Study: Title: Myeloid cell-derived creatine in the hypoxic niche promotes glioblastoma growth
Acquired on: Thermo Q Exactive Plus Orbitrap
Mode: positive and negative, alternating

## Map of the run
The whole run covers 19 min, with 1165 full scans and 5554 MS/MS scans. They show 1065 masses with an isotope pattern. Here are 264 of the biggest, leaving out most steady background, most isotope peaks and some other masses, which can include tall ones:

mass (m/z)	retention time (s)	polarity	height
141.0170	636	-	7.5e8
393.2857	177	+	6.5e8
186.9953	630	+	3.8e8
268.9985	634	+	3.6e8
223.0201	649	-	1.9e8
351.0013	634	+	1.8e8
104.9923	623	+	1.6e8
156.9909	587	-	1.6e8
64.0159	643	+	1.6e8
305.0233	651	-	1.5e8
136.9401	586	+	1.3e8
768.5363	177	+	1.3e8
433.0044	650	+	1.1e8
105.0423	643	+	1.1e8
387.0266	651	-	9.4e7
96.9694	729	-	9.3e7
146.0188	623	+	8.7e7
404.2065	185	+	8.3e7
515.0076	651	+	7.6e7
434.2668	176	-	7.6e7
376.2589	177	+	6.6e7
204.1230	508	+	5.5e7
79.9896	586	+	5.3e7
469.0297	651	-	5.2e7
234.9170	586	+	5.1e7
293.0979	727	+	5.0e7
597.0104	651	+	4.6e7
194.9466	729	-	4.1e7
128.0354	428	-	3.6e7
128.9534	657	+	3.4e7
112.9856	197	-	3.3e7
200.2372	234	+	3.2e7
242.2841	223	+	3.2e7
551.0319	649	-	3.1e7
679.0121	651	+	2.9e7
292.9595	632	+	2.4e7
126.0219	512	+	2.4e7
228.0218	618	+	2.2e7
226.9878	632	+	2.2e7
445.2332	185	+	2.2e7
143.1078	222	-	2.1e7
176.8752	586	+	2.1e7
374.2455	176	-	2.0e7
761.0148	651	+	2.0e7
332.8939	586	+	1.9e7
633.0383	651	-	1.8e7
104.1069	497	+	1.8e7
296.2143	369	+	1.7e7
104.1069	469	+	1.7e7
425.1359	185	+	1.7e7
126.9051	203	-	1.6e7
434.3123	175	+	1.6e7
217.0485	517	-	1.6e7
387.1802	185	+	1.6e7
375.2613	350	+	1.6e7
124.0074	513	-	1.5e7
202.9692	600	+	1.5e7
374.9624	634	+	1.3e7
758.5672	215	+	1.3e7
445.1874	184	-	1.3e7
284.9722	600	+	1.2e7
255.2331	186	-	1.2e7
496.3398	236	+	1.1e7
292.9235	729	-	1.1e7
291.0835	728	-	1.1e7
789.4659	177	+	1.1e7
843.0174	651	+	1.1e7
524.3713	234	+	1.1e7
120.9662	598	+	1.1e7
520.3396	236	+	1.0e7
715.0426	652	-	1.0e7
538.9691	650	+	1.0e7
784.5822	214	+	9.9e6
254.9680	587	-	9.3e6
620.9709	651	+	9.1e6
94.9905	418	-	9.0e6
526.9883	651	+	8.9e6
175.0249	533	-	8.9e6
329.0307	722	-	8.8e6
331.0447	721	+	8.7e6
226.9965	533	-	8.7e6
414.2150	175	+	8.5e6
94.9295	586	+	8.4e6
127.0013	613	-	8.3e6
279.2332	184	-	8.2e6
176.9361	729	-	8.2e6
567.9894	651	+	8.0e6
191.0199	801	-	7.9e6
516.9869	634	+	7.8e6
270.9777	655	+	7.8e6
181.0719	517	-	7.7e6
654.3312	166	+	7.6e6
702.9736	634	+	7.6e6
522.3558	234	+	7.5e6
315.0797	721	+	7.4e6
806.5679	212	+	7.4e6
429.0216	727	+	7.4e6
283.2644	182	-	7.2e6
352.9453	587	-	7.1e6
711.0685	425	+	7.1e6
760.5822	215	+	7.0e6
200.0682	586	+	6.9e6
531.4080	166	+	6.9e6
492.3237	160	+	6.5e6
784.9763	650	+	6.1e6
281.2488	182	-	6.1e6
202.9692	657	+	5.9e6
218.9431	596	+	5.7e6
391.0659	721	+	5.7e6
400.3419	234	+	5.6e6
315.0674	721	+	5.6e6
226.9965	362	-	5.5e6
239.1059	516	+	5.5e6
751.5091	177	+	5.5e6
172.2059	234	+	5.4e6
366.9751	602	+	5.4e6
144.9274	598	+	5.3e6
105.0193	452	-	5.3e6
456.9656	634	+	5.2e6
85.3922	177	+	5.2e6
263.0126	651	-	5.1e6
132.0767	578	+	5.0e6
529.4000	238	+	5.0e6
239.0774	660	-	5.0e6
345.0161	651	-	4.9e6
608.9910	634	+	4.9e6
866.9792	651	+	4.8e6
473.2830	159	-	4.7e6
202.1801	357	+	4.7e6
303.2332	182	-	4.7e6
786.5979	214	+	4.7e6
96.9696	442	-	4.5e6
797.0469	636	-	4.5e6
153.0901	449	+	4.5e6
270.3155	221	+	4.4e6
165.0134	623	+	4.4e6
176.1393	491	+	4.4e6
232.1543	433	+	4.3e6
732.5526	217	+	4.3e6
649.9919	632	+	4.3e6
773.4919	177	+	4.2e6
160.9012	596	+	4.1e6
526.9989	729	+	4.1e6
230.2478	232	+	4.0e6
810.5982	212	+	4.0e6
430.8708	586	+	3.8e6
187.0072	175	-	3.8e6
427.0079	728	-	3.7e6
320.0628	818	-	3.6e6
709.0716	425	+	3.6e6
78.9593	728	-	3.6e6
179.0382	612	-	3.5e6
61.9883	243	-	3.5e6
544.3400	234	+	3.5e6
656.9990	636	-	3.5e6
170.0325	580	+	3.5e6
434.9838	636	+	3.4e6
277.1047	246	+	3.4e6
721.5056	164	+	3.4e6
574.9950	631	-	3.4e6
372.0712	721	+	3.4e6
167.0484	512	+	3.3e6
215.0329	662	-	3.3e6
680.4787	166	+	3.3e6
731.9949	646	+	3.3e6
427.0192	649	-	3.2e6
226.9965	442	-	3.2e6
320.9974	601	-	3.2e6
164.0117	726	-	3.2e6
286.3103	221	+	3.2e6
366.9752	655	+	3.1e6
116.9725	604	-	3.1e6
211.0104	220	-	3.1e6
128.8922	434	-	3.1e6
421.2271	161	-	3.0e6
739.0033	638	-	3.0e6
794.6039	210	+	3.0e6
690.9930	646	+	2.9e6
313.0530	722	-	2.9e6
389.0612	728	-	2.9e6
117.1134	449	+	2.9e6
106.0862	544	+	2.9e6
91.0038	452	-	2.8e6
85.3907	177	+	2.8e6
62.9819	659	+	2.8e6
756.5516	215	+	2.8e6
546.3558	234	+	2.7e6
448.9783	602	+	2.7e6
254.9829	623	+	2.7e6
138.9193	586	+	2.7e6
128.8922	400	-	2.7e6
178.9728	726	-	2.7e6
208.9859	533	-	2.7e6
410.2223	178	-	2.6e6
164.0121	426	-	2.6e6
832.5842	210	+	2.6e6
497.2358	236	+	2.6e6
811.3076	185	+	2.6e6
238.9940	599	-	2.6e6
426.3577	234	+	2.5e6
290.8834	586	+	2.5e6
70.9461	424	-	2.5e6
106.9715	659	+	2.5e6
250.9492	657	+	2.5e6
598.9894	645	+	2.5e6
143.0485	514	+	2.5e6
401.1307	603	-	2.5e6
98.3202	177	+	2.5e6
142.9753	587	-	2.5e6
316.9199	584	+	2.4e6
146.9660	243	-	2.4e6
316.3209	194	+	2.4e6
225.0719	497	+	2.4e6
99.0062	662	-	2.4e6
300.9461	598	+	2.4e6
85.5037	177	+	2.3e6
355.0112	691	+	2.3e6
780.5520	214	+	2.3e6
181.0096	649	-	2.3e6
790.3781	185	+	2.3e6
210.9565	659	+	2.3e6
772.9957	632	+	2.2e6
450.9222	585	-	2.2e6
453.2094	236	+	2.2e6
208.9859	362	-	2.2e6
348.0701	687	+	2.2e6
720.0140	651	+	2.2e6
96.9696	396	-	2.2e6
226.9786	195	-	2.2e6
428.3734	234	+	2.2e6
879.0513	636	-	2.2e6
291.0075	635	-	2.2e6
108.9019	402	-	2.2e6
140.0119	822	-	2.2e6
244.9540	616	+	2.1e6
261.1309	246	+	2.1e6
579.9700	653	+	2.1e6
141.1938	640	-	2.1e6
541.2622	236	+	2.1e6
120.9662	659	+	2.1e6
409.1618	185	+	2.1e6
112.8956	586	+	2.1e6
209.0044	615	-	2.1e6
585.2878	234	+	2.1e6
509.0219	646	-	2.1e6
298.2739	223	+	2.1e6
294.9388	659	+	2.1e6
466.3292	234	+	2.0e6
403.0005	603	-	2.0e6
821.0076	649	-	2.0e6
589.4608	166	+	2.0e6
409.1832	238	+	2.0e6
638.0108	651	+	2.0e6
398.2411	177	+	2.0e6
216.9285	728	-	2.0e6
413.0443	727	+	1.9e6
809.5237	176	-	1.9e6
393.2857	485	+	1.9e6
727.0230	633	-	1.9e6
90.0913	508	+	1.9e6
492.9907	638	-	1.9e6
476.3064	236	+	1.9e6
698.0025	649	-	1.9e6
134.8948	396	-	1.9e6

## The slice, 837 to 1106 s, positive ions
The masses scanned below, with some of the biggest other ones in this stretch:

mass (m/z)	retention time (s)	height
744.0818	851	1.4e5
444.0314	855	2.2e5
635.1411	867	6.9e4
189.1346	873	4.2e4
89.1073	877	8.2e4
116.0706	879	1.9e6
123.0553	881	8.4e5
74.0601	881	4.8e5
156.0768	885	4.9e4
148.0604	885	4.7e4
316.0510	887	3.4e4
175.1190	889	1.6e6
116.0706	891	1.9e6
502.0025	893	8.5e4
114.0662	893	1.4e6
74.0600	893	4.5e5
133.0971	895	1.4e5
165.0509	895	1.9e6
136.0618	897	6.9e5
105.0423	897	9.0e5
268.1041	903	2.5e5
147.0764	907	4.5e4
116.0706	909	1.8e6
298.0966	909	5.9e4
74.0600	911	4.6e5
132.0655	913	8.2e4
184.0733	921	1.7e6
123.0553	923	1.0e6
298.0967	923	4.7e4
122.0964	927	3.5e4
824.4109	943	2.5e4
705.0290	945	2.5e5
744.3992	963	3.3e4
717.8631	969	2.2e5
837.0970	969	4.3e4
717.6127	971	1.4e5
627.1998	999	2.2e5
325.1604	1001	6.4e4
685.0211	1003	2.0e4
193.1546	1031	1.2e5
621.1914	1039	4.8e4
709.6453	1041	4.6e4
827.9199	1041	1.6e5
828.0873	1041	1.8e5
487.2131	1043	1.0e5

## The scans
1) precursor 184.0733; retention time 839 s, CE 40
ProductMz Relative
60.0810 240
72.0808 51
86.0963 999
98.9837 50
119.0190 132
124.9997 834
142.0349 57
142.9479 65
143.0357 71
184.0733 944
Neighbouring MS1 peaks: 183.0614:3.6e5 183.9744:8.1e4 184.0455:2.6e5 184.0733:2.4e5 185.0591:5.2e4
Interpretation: Ion formula C5H15NO4P+; adduct and structure open.
Assigned peaks: m/z 60.0810 C3H10N+; m/z 72.0808 C4H10N+; m/z 86.0963 C5H12N+ (loss of H3PO4); m/z 98.9837 H4O4P+ (loss of C5H11N); m/z 124.9997 C2H6O4P+ (loss of C3H9N); m/z 184.0733 precursor

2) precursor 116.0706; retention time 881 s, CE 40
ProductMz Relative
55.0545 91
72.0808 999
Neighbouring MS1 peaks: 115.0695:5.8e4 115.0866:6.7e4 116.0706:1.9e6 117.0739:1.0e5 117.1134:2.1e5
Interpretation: Ion formula C5H10NO2+; adduct and structure open. Possibly formed in the source.
Assigned peaks: m/z 55.0545 C4H7+ (loss of CH3NO2); m/z 72.0808 C4H10N+ (loss of CO2)

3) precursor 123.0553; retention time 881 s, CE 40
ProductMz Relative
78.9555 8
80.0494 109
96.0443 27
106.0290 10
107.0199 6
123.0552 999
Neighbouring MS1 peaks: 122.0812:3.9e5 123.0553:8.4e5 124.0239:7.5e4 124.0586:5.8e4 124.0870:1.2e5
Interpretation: [M+H]+ of C6H6N2O: Nicotinamide, NC(=O)c1cccnc1. Class: Pyridines and derivatives.
Assigned peaks: m/z 80.0494 C5H6N+ (loss of HNCO); m/z 96.0443 C5H6NO+ (loss of HCN); m/z 106.0290 C6H4NO+ (loss of NH3); m/z 123.0552 precursor
Chance of each structure for C6H6N2O [M+H]+: 0.91 Nicotinamide, NC(=O)c1cccnc1; 0.09 other

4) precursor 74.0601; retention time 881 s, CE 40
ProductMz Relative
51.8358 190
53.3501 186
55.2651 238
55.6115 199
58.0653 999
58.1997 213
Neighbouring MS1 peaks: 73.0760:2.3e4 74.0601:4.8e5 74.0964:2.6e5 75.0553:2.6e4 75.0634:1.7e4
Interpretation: Ion formula C3H8NO+; adduct and structure open. A better scan would help confirm this. Much of the strong signal is not assigned to this ion.

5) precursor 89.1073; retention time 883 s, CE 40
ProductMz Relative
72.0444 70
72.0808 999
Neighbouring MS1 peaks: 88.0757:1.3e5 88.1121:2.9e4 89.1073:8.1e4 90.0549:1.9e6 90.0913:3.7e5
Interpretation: C4H13N2+; most likely C4H12N2 as [M+H]+. No structure assigned. Class: Organonitrogen compounds.
Assigned peaks: m/z 72.0808 C4H10N+ (loss of NH3)
Chance of each structure for C4H12N2 [M+H]+: 0.34 Putrescine, NCCCCN; 0.04 1,1-Dimethylethylenediamine, CN(C)CCN; 0.62 other

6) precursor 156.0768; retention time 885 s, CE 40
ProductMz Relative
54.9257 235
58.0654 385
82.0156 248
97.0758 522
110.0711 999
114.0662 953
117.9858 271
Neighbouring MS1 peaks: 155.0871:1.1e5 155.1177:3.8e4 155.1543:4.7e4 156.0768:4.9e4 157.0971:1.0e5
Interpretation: Losses from the precursor: C2H2O to 114.0662, CH2O2 to 110.0711. Fragments with one fitting formula: 114.0662 C4H8N3O+, 110.0711 C5H8N3+, 97.0758 C5H9N2+, 58.0654 C3H8N+. The spectrum may be mixed.

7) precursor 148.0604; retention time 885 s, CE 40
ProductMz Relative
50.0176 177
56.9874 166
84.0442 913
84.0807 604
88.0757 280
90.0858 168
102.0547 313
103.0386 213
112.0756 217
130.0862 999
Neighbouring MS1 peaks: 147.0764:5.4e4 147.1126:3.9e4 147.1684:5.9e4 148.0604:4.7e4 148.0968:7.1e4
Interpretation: C5H10NO4+; most likely C5H9NO4 as [M+H]+. No structure assigned. The spectrum may be mixed.

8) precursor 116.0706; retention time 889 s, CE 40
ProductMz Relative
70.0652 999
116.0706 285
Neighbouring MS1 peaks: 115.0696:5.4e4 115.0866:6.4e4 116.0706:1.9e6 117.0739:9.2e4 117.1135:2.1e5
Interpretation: [M+H]+ of C5H9NO2: Proline, O=C(O)C1CCCN1. Class: Carboxylic acids and derivatives. A better scan would help confirm this.
Assigned peaks: m/z 70.0652 C4H8N+ pyrrolinium (proline/pyrrolidine immonium); m/z 116.0706 precursor
Chance of each structure for C5H9NO2 [M+H]+: 0.90 Proline, O=C(O)C1CCCN1; 0.10 other

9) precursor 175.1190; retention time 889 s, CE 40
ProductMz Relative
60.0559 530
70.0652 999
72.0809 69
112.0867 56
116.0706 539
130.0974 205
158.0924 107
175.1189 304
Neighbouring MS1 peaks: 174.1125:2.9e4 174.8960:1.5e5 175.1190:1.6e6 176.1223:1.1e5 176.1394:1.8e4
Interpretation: Arginine, C6H14N4O2, [M+H]+, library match (level 2). SMILES N=C(N)NCCCC(N)C(=O)O. (Organic acids and derivatives / Carboxylic acids and derivatives).
Assigned peaks: m/z 70.0652 C4H8N+; m/z 72.0809 C4H10N+; m/z 112.0867 C5H10N3+ (loss of CH5NO2); m/z 116.0706 C5H10NO2+ (loss of CH5N3); m/z 130.0974 C5H12N3O+ (loss of CH3NO); m/z 158.0924 C6H12N3O2+ (loss of NH3); m/z 175.1189 precursor

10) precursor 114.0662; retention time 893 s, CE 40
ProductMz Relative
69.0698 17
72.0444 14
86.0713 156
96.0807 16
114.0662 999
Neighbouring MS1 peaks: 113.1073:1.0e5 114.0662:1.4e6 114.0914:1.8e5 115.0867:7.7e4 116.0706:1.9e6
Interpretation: C4H8N3O+; most likely C4H7N3O as [M+H]+. No structure assigned.
Assigned peaks: m/z 72.0444 C3H6NO+ (loss of CH2N2); m/z 86.0713 C3H8N3+ (loss of CO); m/z 114.0662 precursor
Chance of each structure for C4H7N3O [M+H]+: 0.12 Creatinine, Cn1cc(O)nc1N; 0.88 other

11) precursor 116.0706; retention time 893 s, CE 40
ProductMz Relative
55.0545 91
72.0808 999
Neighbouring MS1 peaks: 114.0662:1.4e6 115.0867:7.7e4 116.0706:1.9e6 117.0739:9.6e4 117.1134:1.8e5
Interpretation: Ion formula C5H10NO2+; adduct and structure open.
Assigned peaks: m/z 55.0545 C4H7+ (loss of CH3NO2); m/z 72.0808 C4H10N+ (loss of CO2)

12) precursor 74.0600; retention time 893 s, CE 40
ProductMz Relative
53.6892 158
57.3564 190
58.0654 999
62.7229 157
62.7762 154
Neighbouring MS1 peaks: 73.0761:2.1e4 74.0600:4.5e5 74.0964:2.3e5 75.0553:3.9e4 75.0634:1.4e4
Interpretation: Ion formula C3H8NO+; adduct and structure open. A better scan would help confirm this.

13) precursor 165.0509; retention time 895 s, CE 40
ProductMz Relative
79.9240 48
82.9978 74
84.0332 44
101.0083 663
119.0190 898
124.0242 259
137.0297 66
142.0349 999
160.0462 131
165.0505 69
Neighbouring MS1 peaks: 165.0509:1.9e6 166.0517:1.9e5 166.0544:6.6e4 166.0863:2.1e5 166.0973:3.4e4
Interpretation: Likely magnesium adduct ion: MgC6H9N2O2+.

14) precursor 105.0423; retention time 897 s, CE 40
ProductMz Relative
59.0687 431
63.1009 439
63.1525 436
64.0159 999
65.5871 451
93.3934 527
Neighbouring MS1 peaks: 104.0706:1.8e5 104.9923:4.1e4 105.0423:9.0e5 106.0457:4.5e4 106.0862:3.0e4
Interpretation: Best ion formula, uncertain: C4H6N2Na+. Much of the strong signal is not assigned to this ion.

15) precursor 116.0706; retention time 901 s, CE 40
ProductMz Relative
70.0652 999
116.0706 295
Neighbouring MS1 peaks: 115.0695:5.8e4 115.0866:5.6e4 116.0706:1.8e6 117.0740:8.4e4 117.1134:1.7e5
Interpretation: [M+H]+ of C5H9NO2: Proline, O=C(O)C1CCCN1. Class: Carboxylic acids and derivatives. A better scan would help confirm this.
Assigned peaks: m/z 70.0652 C4H8N+ pyrrolinium (proline/pyrrolidine immonium); m/z 116.0706 precursor
Chance of each structure for C5H9NO2 [M+H]+: 0.90 Proline, O=C(O)C1CCCN1; 0.10 other

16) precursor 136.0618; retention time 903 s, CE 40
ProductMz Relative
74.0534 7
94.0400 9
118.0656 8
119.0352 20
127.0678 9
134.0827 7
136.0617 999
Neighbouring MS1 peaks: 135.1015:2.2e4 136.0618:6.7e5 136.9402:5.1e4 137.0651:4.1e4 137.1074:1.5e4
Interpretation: Ion formula C5H6N5+; adduct and structure open. Possibly formed in the source.

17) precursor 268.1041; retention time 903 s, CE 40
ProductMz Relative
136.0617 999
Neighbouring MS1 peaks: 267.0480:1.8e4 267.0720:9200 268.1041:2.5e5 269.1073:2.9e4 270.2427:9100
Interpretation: Tentatively Adenosine, Nc1ncnc2c1ncn2C1OC(CO)C(O)C1O or a related isomer (C10H13N5O4, [M+H]+).
Assigned peaks: m/z 136.0617 C5H6N5+
Chance of each structure for C10H13N5O4 [M+H]+: 0.27 Adenosine, Nc1ncnc2c1ncn2C1OC(CO)C(O)C1O; 0.06 2-(hydroxymethyl)-5-(2-imino-1H-purin-9-yl)oxolane-3,4-diol, N=c1nc2c(c[nH]1)ncn2C1OC(CO)C(O)C1O; 0.05 2-(6-aminopurin-9-yl)oxane-3,4,5-triol, Nc1ncnc2c1ncn2C1OCC(O)C(O)C1O; 0.62 other

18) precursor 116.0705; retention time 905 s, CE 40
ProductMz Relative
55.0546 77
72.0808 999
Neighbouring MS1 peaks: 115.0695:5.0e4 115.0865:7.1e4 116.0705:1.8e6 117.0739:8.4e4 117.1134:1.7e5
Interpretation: Ion formula C5H10NO2+; adduct and structure open.
Assigned peaks: m/z 55.0546 C4H7+ (loss of CH3NO2); m/z 72.0808 C4H10N+ (loss of CO2)

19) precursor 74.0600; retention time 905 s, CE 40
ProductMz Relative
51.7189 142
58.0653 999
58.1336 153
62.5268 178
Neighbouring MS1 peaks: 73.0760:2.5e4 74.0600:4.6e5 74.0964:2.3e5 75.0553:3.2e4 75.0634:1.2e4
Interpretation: Ion formula C3H8NO+; adduct and structure open. A better scan would help confirm this.

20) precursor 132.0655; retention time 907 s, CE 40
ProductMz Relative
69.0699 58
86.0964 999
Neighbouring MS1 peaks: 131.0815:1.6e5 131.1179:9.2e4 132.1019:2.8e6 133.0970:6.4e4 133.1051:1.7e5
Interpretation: Ion formula C5H10NO3+; adduct and structure open. A better scan would help confirm this. Much of the strong signal is not assigned to this ion. The spectrum may be mixed.

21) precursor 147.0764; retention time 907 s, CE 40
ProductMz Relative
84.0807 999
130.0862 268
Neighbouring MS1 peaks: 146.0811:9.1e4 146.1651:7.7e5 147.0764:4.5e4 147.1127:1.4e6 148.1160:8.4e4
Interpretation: Ion formula C5H11N2O3+; adduct and structure open. The spectrum may be mixed.

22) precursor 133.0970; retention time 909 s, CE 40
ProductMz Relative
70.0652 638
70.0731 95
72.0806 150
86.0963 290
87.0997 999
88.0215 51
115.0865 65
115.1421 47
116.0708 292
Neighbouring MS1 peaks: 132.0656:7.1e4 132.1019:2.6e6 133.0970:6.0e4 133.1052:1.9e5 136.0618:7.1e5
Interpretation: Ion formula C5H13N2O2+; adduct and structure open. The spectrum may be mixed.

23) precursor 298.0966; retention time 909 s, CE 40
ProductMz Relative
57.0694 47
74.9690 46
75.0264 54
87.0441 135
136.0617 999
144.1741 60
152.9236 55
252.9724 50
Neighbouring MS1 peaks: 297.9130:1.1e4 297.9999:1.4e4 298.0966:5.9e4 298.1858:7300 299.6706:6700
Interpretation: 5'-methylthioadenosine, CSCC1OC(n2cnc3c(N)ncnc32)C(O)C1O or a close isomer (C11H15N5O3S, [M+H]+). Class: 5'-deoxyribonucleosides.
Assigned peaks: m/z 57.0694 C4H9+; m/z 75.0264 C3H7S+; m/z 87.0441 C4H7O2+; m/z 136.0617 C5H6N5+
Chance of each structure for C11H15N5O3S [M+H]+: 0.46 5'-methylthioadenosine, CSCC1OC(n2cnc3c(N)ncnc32)C(O)C1O; 0.54 other

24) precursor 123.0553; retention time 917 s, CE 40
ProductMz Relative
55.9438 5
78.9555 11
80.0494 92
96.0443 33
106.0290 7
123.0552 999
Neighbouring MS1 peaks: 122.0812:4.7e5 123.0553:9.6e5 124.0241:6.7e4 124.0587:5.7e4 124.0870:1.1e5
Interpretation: [M+H]+ of C6H6N2O: Nicotinamide, NC(=O)c1cccnc1. Class: Pyridines and derivatives.
Assigned peaks: m/z 80.0494 C5H6N+ (loss of HNCO); m/z 96.0443 C5H6NO+ (loss of HCN); m/z 106.0290 C6H4NO+ (loss of NH3); m/z 123.0552 precursor
Chance of each structure for C6H6N2O [M+H]+: 0.91 Nicotinamide, NC(=O)c1cccnc1; 0.09 other

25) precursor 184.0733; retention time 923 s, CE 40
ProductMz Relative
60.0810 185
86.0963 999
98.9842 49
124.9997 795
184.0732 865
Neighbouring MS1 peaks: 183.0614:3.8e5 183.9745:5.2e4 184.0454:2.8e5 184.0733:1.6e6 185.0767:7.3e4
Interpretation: Ion formula C5H15NO4P+; adduct and structure open.
Assigned peaks: m/z 60.0810 C3H10N+; m/z 86.0963 C5H12N+ (loss of H3PO4); m/z 98.9842 H4O4P+ (loss of C5H11N); m/z 124.9997 C2H6O4P+ (loss of C3H9N); m/z 184.0732 precursor

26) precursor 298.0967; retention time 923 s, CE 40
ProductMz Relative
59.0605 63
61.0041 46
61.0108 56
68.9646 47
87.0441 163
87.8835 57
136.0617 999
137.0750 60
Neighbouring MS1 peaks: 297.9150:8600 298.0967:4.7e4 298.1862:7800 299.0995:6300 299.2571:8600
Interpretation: Likely 5'-methylthioadenosine, CSCC1OC(n2cnc3c(N)ncnc32)C(O)C1O or a close isomer (C11H15N5O3S, [M+H]+).
Assigned peaks: m/z 59.0605 C2H7N2+; m/z 61.0108 C2H5S+; m/z 87.0441 C4H7O2+; m/z 136.0617 C5H6N5+
Chance of each structure for C11H15N5O3S [M+H]+: 0.22 5'-methylthioadenosine, CSCC1OC(n2cnc3c(N)ncnc32)C(O)C1O; 0.78 other

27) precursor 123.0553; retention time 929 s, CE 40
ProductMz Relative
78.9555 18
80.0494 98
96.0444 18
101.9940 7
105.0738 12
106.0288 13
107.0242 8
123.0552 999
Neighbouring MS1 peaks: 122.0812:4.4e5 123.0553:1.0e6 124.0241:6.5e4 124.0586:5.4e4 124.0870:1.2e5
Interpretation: Likely Nicotinamide, NC(=O)c1cccnc1 or a close isomer (C6H6N2O, [M+H]+). Class: Pyridines and derivatives.
Assigned peaks: m/z 80.0494 C5H6N+ (loss of HNCO); m/z 96.0444 C5H6NO+ (loss of HCN); m/z 106.0288 C6H4NO+ (loss of NH3); m/z 107.0242 C5H3N2O+ (loss of CH4); m/z 123.0552 precursor
Chance of each structure for C6H6N2O [M+H]+: 0.46 Nicotinamide, NC(=O)c1cccnc1; 0.54 other

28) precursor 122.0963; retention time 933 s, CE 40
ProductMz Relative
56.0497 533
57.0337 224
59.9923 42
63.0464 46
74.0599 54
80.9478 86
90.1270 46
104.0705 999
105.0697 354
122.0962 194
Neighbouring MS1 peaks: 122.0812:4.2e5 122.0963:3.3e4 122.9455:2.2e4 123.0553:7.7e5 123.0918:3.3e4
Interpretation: Ion formula C8H12N+; adduct and structure open. The spectrum may be mixed.

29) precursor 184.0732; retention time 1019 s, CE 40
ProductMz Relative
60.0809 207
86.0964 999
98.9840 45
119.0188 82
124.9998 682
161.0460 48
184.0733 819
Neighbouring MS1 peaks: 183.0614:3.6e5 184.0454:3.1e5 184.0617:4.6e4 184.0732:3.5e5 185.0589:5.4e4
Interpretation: Ion formula C5H15NO4P+; adduct and structure open.
Assigned peaks: m/z 60.0809 C3H10N+; m/z 86.0964 C5H12N+ (loss of H3PO4); m/z 98.9840 H4O4P+ (loss of C5H11N); m/z 124.9998 C2H6O4P+ (loss of C3H9N); m/z 184.0733 precursor

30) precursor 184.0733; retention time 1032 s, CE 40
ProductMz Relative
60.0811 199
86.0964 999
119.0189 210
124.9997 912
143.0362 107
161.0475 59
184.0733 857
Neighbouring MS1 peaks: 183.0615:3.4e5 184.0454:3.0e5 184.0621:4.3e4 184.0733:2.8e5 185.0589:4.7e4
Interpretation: Ion formula C5H15NO4P+; adduct and structure open.
Assigned peaks: m/z 60.0811 C3H10N+; m/z 86.0964 C5H12N+ (loss of H3PO4); m/z 124.9997 C2H6O4P+ (loss of C3H9N); m/z 184.0733 precursor

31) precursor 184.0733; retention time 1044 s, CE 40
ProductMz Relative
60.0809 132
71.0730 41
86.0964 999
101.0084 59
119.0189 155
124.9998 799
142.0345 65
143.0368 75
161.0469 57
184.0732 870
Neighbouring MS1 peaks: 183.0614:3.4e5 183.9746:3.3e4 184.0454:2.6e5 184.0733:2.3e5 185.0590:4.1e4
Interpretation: Ion formula C5H15NO4P+; adduct and structure open.
Assigned peaks: m/z 60.0809 C3H10N+; m/z 86.0964 C5H12N+ (loss of H3PO4); m/z 124.9998 C2H6O4P+ (loss of C3H9N); m/z 184.0732 precursor

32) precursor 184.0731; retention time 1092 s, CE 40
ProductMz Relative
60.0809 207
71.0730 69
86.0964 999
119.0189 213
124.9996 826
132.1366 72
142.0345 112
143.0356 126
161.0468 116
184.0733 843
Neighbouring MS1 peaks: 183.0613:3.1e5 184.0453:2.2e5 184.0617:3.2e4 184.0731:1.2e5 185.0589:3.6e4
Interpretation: Ion formula C5H15NO4P+; adduct and structure open.
Assigned peaks: m/z 60.0809 C3H10N+; m/z 86.0964 C5H12N+ (loss of H3PO4); m/z 124.9996 C2H6O4P+ (loss of C3H9N); m/z 184.0733 precursor

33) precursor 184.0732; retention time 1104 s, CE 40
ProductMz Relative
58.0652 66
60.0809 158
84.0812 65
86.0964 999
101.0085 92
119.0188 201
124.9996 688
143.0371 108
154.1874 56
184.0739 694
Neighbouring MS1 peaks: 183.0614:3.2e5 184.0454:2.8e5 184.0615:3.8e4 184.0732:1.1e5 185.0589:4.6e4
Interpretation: Ion formula C5H15NO4P+; adduct and structure open.
Assigned peaks: m/z 58.0652 C3H8N+; m/z 60.0809 C3H10N+; m/z 84.0812 C5H10N+; m/z 86.0964 C5H12N+ (loss of H3PO4); m/z 124.9996 C2H6O4P+ (loss of C3H9N); m/z 184.0739 precursor

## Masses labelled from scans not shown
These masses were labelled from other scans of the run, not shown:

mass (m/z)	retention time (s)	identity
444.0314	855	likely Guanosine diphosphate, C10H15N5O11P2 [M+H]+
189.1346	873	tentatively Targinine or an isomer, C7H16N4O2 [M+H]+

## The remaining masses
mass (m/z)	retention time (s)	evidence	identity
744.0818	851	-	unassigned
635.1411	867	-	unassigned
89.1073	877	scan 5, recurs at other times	probably C4H12N2 [M+H]+ (perhaps background, or a peak's tail)
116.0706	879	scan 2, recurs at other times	C5H10NO2+ (perhaps background, or a peak's tail)
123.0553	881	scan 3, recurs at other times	Nicotinamide, C6H6N2O [M+H]+ (perhaps background, or a peak's tail)
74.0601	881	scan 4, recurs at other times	probably C3H8NO+ (the spectrum may be mixed) (perhaps background, or a peak's tail)
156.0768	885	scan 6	unassigned
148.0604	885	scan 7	probably C5H9NO4 [M+H]+ (the spectrum may be mixed)
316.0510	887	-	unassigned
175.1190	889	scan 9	putatively Arginine, C6H14N4O2 [M+H]+
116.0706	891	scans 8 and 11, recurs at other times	likely Proline, C5H9NO2 [M+H]+ (perhaps background, or a peak's tail)
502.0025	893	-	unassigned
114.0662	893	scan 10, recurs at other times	probably C4H7N3O [M+H]+ (perhaps background, or a peak's tail)
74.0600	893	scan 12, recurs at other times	probably C3H8NO+ (perhaps background, or a peak's tail)
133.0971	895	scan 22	probably C5H13N2O2+ (the spectrum may be mixed)
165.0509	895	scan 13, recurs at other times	probably a magnesium adduct ion (perhaps background, or a peak's tail)
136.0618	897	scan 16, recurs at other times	probably C5H6N5+ (perhaps background, or a peak's tail)
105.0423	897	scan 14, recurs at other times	tentatively C4H6N2Na+ (the spectrum may be mixed) (perhaps background, or a peak's tail)
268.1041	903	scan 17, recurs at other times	tentatively Adenosine or an isomer, C10H13N5O4 [M+H]+ (perhaps background, or a peak's tail)
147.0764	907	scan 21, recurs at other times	probably C5H11N2O3+ (the spectrum may be mixed) (perhaps background, or a peak's tail)
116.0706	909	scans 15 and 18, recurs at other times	likely Proline, C5H9NO2 [M+H]+ (perhaps background, or a peak's tail)
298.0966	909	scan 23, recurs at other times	5'-methylthioadenosine or an isomer, C11H15N5O3S [M+H]+ (perhaps background, or a peak's tail)
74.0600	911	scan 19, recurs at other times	probably C3H8NO+ (perhaps background, or a peak's tail)
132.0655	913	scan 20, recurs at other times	probably C5H10NO3+ (the spectrum may be mixed) (perhaps background, or a peak's tail)
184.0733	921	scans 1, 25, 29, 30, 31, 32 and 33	C5H15NO4P+
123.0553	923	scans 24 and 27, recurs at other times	Nicotinamide, C6H6N2O [M+H]+ (perhaps background, or a peak's tail)
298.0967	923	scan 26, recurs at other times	likely 5'-methylthioadenosine or an isomer, C11H15N5O3S [M+H]+ (perhaps background, or a peak's tail)
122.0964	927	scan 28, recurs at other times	probably C8H12N+ (the spectrum may be mixed) (perhaps background, or a peak's tail)
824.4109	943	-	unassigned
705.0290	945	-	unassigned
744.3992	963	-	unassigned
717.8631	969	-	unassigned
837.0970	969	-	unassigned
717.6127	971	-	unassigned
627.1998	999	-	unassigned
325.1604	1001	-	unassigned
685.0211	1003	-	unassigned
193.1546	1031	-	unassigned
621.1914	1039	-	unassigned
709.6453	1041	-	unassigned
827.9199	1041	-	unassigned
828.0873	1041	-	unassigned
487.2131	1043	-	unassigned